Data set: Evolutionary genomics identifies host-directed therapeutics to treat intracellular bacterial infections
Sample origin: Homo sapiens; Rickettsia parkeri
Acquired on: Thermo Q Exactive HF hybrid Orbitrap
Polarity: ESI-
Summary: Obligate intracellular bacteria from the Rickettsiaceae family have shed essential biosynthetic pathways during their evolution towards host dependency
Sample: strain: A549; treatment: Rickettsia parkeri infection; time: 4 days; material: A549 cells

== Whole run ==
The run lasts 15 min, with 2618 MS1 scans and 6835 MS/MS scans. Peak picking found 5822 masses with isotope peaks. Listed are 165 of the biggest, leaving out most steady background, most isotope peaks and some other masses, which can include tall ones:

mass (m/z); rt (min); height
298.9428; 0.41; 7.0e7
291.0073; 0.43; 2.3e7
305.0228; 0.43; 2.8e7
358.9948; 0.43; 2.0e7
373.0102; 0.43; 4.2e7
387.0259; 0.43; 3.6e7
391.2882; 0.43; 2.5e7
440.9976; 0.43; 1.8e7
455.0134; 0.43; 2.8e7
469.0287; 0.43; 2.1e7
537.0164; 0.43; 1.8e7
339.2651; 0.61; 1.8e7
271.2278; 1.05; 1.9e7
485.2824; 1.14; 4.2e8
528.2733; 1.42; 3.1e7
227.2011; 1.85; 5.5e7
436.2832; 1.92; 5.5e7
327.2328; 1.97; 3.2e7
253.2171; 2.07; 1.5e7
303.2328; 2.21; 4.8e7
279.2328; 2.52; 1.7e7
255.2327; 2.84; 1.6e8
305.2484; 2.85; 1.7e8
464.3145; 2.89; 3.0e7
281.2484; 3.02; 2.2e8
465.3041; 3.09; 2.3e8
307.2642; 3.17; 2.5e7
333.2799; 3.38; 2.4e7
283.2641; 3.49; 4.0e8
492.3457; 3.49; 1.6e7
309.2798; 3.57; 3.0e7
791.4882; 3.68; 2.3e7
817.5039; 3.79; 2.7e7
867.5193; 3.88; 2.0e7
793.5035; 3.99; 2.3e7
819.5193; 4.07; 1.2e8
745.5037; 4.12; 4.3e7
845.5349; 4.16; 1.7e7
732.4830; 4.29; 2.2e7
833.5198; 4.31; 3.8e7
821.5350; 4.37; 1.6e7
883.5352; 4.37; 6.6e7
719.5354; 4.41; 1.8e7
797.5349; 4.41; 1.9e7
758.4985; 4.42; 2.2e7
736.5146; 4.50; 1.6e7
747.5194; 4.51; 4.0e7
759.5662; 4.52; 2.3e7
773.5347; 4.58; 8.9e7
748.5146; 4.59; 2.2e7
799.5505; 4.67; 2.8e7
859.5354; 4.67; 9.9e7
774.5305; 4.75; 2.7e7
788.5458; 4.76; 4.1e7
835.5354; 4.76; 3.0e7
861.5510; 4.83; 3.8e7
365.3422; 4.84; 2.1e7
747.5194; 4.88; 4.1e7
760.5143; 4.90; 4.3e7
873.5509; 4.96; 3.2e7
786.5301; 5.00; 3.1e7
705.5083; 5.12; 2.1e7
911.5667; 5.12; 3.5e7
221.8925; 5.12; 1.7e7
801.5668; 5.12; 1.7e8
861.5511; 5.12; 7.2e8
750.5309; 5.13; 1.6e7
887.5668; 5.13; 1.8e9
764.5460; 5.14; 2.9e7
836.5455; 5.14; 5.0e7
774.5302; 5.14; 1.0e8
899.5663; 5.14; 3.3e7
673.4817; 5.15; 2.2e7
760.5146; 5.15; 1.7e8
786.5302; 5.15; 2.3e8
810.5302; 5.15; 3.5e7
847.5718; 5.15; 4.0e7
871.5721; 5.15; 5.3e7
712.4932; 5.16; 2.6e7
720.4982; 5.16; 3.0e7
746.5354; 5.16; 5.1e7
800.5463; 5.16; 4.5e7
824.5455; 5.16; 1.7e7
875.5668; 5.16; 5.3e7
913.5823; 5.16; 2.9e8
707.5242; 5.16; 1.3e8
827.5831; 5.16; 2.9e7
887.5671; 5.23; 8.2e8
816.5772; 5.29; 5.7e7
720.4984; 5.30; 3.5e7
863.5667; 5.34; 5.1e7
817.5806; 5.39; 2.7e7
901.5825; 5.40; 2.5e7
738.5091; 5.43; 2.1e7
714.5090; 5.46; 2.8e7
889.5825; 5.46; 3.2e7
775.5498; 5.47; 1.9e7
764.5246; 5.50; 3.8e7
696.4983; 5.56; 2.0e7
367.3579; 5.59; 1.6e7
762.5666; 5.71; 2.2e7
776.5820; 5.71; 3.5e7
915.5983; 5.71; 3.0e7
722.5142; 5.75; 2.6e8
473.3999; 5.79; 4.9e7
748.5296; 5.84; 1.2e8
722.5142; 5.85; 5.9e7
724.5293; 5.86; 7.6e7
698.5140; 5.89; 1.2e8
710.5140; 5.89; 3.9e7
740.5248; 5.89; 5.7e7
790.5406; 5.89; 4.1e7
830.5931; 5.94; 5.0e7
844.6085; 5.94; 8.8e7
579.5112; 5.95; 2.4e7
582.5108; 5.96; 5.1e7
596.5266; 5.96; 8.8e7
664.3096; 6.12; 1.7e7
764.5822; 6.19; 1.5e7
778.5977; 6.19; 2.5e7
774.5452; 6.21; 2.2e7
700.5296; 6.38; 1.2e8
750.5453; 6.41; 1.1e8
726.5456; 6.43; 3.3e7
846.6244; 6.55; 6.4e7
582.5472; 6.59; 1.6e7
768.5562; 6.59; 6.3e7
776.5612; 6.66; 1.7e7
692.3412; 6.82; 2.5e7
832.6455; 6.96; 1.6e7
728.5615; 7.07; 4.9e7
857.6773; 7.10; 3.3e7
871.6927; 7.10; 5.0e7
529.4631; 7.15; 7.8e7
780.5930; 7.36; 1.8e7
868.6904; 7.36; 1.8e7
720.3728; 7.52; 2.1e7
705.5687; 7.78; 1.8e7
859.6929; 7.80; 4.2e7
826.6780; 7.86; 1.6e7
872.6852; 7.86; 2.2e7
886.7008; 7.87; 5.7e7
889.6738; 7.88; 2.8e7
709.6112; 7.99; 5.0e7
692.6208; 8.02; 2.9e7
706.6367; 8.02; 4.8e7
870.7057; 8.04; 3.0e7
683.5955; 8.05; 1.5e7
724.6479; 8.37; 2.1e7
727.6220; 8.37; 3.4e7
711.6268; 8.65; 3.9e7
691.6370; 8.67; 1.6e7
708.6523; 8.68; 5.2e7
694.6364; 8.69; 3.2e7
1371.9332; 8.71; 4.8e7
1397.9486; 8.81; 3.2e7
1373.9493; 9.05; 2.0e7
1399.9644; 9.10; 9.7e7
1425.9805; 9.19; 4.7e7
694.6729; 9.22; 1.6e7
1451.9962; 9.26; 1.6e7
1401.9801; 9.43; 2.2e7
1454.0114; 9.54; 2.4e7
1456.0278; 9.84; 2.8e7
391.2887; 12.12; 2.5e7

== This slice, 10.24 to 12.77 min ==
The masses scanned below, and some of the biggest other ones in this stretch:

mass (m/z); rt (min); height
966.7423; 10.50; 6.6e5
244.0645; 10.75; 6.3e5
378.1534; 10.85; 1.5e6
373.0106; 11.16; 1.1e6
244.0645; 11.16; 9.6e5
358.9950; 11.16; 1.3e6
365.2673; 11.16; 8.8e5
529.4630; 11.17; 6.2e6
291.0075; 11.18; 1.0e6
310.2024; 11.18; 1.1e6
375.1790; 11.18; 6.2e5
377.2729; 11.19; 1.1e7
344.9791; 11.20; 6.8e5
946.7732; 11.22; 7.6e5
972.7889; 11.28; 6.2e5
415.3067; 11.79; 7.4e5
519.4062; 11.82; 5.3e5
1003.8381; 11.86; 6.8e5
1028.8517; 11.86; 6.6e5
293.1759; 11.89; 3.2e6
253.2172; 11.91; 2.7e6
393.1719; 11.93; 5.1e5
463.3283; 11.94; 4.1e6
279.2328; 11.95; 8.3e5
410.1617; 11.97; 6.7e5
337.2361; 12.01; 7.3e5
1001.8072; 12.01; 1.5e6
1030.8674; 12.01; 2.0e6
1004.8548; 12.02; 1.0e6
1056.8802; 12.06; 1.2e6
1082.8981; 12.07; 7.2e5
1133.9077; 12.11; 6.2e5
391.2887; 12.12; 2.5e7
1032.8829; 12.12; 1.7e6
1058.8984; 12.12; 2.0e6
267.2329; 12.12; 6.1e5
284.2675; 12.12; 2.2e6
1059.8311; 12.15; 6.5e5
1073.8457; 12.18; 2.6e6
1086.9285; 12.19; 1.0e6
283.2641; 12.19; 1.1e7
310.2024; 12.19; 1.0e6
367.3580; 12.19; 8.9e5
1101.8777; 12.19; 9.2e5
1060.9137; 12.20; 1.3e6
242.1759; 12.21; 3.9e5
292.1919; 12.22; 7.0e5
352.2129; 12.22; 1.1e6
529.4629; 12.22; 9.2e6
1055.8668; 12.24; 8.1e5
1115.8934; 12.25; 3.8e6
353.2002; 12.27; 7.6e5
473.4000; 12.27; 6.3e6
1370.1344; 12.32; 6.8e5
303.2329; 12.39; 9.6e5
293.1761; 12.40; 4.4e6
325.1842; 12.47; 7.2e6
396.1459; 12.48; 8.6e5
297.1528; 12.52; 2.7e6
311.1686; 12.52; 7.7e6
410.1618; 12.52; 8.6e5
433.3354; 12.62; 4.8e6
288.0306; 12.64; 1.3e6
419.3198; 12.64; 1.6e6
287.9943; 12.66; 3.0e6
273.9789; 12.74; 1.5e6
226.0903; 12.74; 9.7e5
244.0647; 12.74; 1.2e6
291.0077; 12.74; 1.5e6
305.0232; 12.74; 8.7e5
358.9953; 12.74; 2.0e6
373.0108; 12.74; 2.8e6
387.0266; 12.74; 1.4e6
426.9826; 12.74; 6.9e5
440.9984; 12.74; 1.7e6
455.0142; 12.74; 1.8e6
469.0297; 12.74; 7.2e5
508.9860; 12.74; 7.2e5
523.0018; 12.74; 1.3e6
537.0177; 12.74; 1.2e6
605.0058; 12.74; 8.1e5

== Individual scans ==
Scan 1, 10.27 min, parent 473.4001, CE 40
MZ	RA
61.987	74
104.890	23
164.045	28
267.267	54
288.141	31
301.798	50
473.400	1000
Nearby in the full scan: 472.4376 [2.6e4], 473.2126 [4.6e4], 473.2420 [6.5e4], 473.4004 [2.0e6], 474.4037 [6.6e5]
Ion formula probably C31H53O3-. A better scan would help confirm this.

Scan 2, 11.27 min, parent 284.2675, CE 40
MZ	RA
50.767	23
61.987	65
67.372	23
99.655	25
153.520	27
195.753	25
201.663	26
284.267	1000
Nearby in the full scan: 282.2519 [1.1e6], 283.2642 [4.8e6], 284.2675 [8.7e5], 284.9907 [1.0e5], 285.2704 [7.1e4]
Ion formula probably C18H35O2-. What was isolated is the M+1 isotope of that ion.

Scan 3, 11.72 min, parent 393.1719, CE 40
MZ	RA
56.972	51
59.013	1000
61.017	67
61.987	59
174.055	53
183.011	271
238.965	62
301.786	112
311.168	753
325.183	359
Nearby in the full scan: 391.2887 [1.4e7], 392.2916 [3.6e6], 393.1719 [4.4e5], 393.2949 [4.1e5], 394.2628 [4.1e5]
Ion formula probably C19H30NaO5S-. This ion alone may not settle the call. (p = 0.70) The spectrum may be mixed.
Peaks: 325.183: C18H29O3S- (loss of CHNaO2) | 311.168: C17H27O3S- (loss of C2H3NaO2) | 183.011: C8H7O3S-

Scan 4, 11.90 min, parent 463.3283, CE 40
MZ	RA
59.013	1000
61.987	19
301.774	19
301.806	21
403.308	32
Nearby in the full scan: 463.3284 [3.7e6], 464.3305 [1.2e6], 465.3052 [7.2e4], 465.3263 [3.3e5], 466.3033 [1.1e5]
Ion formula probably C24H47O8-. A better scan would help confirm this.

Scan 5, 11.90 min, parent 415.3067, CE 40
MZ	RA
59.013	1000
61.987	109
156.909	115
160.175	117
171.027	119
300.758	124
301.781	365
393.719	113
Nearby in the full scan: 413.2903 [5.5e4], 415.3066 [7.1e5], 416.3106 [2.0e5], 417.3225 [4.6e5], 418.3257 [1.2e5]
Ion formula probably C23H43O6-. A better scan would help confirm this. Some main peaks are unassigned, so the spectrum may be mixed.

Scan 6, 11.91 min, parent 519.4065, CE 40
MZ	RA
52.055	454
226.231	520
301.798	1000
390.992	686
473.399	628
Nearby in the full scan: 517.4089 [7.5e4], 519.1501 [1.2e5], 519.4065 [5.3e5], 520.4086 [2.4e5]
Ion formula probably C32H55O5-. A better scan would help confirm this.

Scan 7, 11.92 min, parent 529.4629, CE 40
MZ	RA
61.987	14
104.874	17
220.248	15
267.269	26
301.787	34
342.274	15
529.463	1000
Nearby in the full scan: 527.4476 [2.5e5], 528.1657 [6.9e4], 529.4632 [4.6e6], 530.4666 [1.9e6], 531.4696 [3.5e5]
Ion formula probably C35H61O3-. A better scan would help confirm this.

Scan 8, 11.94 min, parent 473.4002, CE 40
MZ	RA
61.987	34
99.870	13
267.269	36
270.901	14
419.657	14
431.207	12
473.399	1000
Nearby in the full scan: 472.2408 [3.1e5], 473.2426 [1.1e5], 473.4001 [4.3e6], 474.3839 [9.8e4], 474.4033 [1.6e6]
Ion formula probably C31H53O3-. A better scan would help confirm this.

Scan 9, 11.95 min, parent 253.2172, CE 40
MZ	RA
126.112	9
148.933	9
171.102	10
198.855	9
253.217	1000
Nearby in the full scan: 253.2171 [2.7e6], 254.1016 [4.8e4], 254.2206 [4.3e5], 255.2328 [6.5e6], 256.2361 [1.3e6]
Ion formula probably C16H29O2-. A better scan would help confirm this.

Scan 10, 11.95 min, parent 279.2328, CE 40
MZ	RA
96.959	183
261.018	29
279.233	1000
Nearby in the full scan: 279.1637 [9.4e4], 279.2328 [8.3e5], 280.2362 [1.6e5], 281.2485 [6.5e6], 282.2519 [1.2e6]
Composition C18H31O2-; not identified further. A better scan would help confirm this.

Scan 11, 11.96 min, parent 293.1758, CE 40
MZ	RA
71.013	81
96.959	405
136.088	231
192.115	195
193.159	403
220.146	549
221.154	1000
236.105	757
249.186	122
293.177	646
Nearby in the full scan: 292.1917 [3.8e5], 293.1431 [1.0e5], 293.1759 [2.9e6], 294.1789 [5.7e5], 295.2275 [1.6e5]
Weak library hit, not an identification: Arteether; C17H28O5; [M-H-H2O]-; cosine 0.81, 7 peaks. Candidate ion formulas, none certain: C17H25O4-, score 0.79. If C17H25O4-: fragment formulas: 249.186 C16H25O2-, 221.154 C14H21O2-, 193.159 C13H21O-. Mass differences fit CO2 to 249.186.

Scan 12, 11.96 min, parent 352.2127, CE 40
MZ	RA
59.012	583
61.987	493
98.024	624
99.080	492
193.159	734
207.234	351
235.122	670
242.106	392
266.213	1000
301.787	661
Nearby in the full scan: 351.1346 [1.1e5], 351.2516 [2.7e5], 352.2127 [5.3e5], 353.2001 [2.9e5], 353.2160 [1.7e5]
Ion formula probably C19H30NO5-. A better scan would help confirm this.

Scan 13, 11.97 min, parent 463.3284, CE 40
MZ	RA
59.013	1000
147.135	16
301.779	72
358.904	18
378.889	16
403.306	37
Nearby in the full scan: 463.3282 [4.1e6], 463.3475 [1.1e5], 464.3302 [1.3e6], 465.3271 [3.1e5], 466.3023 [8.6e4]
Ion formula probably C24H47O8-. A better scan would help confirm this.

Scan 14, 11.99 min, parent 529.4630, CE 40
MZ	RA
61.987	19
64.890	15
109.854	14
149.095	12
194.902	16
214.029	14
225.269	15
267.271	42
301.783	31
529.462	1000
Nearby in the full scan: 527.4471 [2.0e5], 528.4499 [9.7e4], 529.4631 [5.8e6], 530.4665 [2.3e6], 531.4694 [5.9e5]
Composition C35H61O3-; not identified further. A better scan would help confirm this.

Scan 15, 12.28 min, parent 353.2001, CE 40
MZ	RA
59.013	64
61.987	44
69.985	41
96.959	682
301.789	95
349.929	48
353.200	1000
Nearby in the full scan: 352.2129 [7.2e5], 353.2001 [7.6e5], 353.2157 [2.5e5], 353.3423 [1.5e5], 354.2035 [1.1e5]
Ion formula probably C16H33O6S-. A better scan would help confirm this.

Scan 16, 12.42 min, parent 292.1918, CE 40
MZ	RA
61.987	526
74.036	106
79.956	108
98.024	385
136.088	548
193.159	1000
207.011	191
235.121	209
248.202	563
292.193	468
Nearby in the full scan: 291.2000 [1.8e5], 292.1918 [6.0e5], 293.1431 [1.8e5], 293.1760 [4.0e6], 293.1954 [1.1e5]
Mass differences fit CO2 to 248.202.

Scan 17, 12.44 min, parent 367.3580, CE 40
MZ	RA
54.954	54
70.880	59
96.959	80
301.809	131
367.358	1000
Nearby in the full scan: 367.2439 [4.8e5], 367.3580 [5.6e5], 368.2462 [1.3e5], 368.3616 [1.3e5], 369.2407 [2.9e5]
Ion formula probably C24H47O2-. A better scan would help confirm this.

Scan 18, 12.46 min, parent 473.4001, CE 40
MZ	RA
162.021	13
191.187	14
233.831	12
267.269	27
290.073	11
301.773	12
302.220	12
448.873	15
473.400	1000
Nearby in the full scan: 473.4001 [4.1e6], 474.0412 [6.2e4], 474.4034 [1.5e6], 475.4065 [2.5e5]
Ion formula probably C31H53O3-. A better scan would help confirm this.

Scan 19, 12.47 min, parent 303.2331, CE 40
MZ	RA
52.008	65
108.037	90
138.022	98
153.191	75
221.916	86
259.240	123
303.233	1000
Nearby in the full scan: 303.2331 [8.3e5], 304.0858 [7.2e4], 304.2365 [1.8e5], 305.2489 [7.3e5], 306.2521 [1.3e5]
Composition C20H31O2-; not identified further. A better scan would help confirm this.

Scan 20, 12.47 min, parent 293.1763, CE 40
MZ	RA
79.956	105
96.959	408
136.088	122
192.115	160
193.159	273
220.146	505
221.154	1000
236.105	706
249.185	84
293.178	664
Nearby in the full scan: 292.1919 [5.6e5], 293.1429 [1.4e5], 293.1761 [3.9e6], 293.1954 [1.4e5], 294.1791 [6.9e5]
Candidate ion formulas, none certain: C17H25O4-, score 0.92. If C17H25O4-: assigned ions: 249.185 C16H25O2-, 221.154 C14H21O2-, 193.159 C13H21O-.

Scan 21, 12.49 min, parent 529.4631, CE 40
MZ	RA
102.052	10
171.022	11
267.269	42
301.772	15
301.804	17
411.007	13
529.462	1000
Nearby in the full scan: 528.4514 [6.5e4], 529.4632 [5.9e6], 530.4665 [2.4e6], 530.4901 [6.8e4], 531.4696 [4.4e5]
Composition C35H61O3-; not identified further. A better scan would help confirm this.

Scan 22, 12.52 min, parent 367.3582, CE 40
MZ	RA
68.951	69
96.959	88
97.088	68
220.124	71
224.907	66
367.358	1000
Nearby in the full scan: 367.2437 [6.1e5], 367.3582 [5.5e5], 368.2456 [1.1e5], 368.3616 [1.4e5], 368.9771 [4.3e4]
Ion formula probably C24H47O2-. A better scan would help confirm this. The spectrum may be mixed.

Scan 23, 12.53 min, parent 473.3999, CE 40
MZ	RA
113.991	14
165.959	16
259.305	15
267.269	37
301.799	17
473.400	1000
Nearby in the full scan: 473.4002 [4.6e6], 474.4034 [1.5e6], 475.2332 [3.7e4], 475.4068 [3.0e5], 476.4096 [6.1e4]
Composition C31H53O3-; not identified further. A better scan would help confirm this.

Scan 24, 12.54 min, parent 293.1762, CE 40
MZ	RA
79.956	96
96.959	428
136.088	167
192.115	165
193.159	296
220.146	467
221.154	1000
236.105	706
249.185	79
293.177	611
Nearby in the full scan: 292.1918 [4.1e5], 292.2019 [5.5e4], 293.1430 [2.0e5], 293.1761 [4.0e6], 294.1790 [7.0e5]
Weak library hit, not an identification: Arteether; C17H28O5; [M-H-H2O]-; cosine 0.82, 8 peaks. Candidate ion formulas, none certain: C17H25O4-, score 0.90. If C17H25O4-: peaks explained: 249.185 C16H25O2-, 221.154 C14H21O2-, 193.159 C13H21O-.

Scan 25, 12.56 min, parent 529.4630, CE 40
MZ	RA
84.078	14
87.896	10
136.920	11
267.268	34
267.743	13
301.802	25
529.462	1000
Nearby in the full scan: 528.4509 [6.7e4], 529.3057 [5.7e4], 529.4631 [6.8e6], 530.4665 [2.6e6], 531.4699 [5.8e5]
Ion formula probably C35H61O3-.

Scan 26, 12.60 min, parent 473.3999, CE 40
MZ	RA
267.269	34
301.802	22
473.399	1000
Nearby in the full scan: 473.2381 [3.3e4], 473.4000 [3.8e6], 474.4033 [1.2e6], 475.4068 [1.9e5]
Composition C31H53O3-; not identified further. A better scan would help confirm this. (p = 0.93).
Candidates for C31H54O3 [M-H]-, with the chance of each: octadecyl 2-[(4-hydroxyphenyl)methyl]-3,3-dimethylbutanoate, CCCCCCCCCCCCCCCCCCOC(=O)C(Cc1ccc(O)cc1)C(C)(C)C, p=15% | octadecyl 3-(2-butyl-4-hydroxyphenyl)propanoate, CCCCCCCCCCCCCCCCCCOC(=O)CCc1ccc(O)cc1CCCC, p=6% | octadecyl 3-(3-butyl-4-hydroxyphenyl)propanoate, CCCCCCCCCCCCCCCCCCOC(=O)CCc1ccc(O)c(CCCC)c1, p=5% | octadecyl 3-(2-tert-butyl-4-hydroxyphenyl)propanoate, CCCCCCCCCCCCCCCCCCOC(=O)CCc1ccc(O)cc1C(C)(C)C, p=5% | octadecyl 2-[(4-hydroxyphenyl)methyl]hexanoate, CCCCCCCCCCCCCCCCCCOC(=O)C(CCCC)Cc1ccc(O)cc1, p=3% | something else, p=66%
Peaks: 473.399: C31H53O3- (precursor) | 267.269: C18H35O-

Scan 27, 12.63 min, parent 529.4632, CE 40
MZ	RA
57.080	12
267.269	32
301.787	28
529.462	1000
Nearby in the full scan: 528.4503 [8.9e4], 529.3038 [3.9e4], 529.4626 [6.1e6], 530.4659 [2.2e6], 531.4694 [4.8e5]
Tentatively Irganox 1076, CCCCCCCCCCCCCCCCCCOC(=O)CCc1cc(C(C)(C)C)c(O)c(C(C)(C)C)c1 or a related isomer (C35H62O3, [M-H]-).

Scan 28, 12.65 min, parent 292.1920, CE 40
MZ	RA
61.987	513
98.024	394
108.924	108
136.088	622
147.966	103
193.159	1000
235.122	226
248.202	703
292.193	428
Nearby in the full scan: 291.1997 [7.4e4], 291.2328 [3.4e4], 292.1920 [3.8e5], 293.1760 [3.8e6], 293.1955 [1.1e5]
Mass differences fit CO2 to 248.202.

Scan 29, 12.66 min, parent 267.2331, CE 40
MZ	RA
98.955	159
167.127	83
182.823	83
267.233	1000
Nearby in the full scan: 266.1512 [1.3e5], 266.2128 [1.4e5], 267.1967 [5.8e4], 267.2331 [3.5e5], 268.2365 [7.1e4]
Ion formula probably C17H31O2-.

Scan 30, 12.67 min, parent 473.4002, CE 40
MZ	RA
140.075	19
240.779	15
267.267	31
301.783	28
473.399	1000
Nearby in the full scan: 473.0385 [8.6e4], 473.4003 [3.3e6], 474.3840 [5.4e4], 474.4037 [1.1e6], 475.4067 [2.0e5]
Composition C31H53O3-; not identified further. A better scan would help confirm this.

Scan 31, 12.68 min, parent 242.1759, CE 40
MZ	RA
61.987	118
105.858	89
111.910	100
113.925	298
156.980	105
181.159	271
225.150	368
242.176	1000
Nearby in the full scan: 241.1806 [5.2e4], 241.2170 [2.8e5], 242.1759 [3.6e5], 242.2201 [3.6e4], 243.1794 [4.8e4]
Ion formula probably C13H24NO3-. A better scan would help confirm this.

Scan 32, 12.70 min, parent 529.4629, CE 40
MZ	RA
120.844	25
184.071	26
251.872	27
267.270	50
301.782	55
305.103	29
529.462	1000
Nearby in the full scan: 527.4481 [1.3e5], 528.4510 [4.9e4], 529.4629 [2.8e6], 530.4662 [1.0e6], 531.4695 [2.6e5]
Composition C35H61O3-; not identified further. A better scan would help confirm this.

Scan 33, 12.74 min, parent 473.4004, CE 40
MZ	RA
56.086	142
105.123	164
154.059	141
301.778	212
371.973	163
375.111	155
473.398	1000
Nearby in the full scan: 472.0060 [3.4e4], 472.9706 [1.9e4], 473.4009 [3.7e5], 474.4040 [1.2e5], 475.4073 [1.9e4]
Ion formula probably C31H53O3-. A better scan would help confirm this.

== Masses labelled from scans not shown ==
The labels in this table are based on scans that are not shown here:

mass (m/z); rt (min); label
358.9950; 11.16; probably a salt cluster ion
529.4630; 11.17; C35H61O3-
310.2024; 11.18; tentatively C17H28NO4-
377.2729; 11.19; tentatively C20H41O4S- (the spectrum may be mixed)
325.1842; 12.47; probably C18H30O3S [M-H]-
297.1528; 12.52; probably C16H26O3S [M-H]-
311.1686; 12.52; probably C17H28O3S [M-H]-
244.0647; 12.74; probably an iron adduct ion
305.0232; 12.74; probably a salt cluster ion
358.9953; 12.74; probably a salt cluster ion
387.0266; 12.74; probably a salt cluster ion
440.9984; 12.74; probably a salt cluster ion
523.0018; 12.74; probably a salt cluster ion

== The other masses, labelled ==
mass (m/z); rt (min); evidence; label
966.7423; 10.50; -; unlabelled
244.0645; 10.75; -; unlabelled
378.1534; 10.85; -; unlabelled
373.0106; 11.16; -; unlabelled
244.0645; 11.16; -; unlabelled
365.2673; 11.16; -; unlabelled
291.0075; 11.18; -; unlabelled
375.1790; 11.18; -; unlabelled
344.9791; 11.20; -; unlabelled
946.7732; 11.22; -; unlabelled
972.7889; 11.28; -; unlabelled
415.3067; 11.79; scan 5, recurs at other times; tentatively C23H43O6- (the spectrum may be mixed) (perhaps background, or a peak's tail)
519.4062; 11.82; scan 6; tentatively C32H55O5-
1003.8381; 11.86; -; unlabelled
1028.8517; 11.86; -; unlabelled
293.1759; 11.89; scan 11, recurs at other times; unlabelled (perhaps background, or a peak's tail)
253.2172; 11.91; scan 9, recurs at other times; tentatively C16H29O2- (perhaps background, or a peak's tail)
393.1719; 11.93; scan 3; tentatively C19H30NaO5S- (the spectrum may be mixed)
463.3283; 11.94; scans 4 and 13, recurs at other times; tentatively C24H47O8- (perhaps background, or a peak's tail)
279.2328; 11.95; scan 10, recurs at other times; probably C18H31O2- (perhaps background, or a peak's tail)
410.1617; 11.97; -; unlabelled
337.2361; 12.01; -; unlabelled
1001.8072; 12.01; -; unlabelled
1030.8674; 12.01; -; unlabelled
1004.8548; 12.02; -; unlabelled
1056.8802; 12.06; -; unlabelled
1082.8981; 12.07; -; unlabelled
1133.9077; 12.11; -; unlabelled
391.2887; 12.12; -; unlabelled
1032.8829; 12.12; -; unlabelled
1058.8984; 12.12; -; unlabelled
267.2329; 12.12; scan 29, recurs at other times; tentatively C17H31O2- (perhaps background, or a peak's tail)
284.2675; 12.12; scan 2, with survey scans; probably an isotope peak of 283.2641
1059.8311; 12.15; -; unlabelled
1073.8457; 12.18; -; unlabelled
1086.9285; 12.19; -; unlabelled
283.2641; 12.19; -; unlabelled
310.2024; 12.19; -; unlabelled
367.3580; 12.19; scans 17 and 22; tentatively C24H47O2-
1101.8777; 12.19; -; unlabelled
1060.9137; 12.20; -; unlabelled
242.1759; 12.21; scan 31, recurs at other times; tentatively C13H24NO3- (perhaps background, or a peak's tail)
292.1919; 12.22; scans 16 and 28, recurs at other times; unlabelled (perhaps background, or a peak's tail)
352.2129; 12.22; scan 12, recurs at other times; tentatively C19H30NO5- (perhaps background, or a peak's tail)
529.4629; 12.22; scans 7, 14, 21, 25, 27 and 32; tentatively Irganox 1076 or an isomer, C35H62O3 [M-H]-, usually a lab contaminant
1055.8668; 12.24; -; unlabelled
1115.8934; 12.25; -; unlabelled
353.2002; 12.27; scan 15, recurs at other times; tentatively C16H33O6S- (perhaps background, or a peak's tail)
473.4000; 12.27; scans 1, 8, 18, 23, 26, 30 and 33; tentatively C31H53O3-
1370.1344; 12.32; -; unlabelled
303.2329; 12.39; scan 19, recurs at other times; probably C20H31O2- (perhaps background, or a peak's tail)
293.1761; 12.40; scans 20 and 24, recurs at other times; unlabelled (perhaps background, or a peak's tail)
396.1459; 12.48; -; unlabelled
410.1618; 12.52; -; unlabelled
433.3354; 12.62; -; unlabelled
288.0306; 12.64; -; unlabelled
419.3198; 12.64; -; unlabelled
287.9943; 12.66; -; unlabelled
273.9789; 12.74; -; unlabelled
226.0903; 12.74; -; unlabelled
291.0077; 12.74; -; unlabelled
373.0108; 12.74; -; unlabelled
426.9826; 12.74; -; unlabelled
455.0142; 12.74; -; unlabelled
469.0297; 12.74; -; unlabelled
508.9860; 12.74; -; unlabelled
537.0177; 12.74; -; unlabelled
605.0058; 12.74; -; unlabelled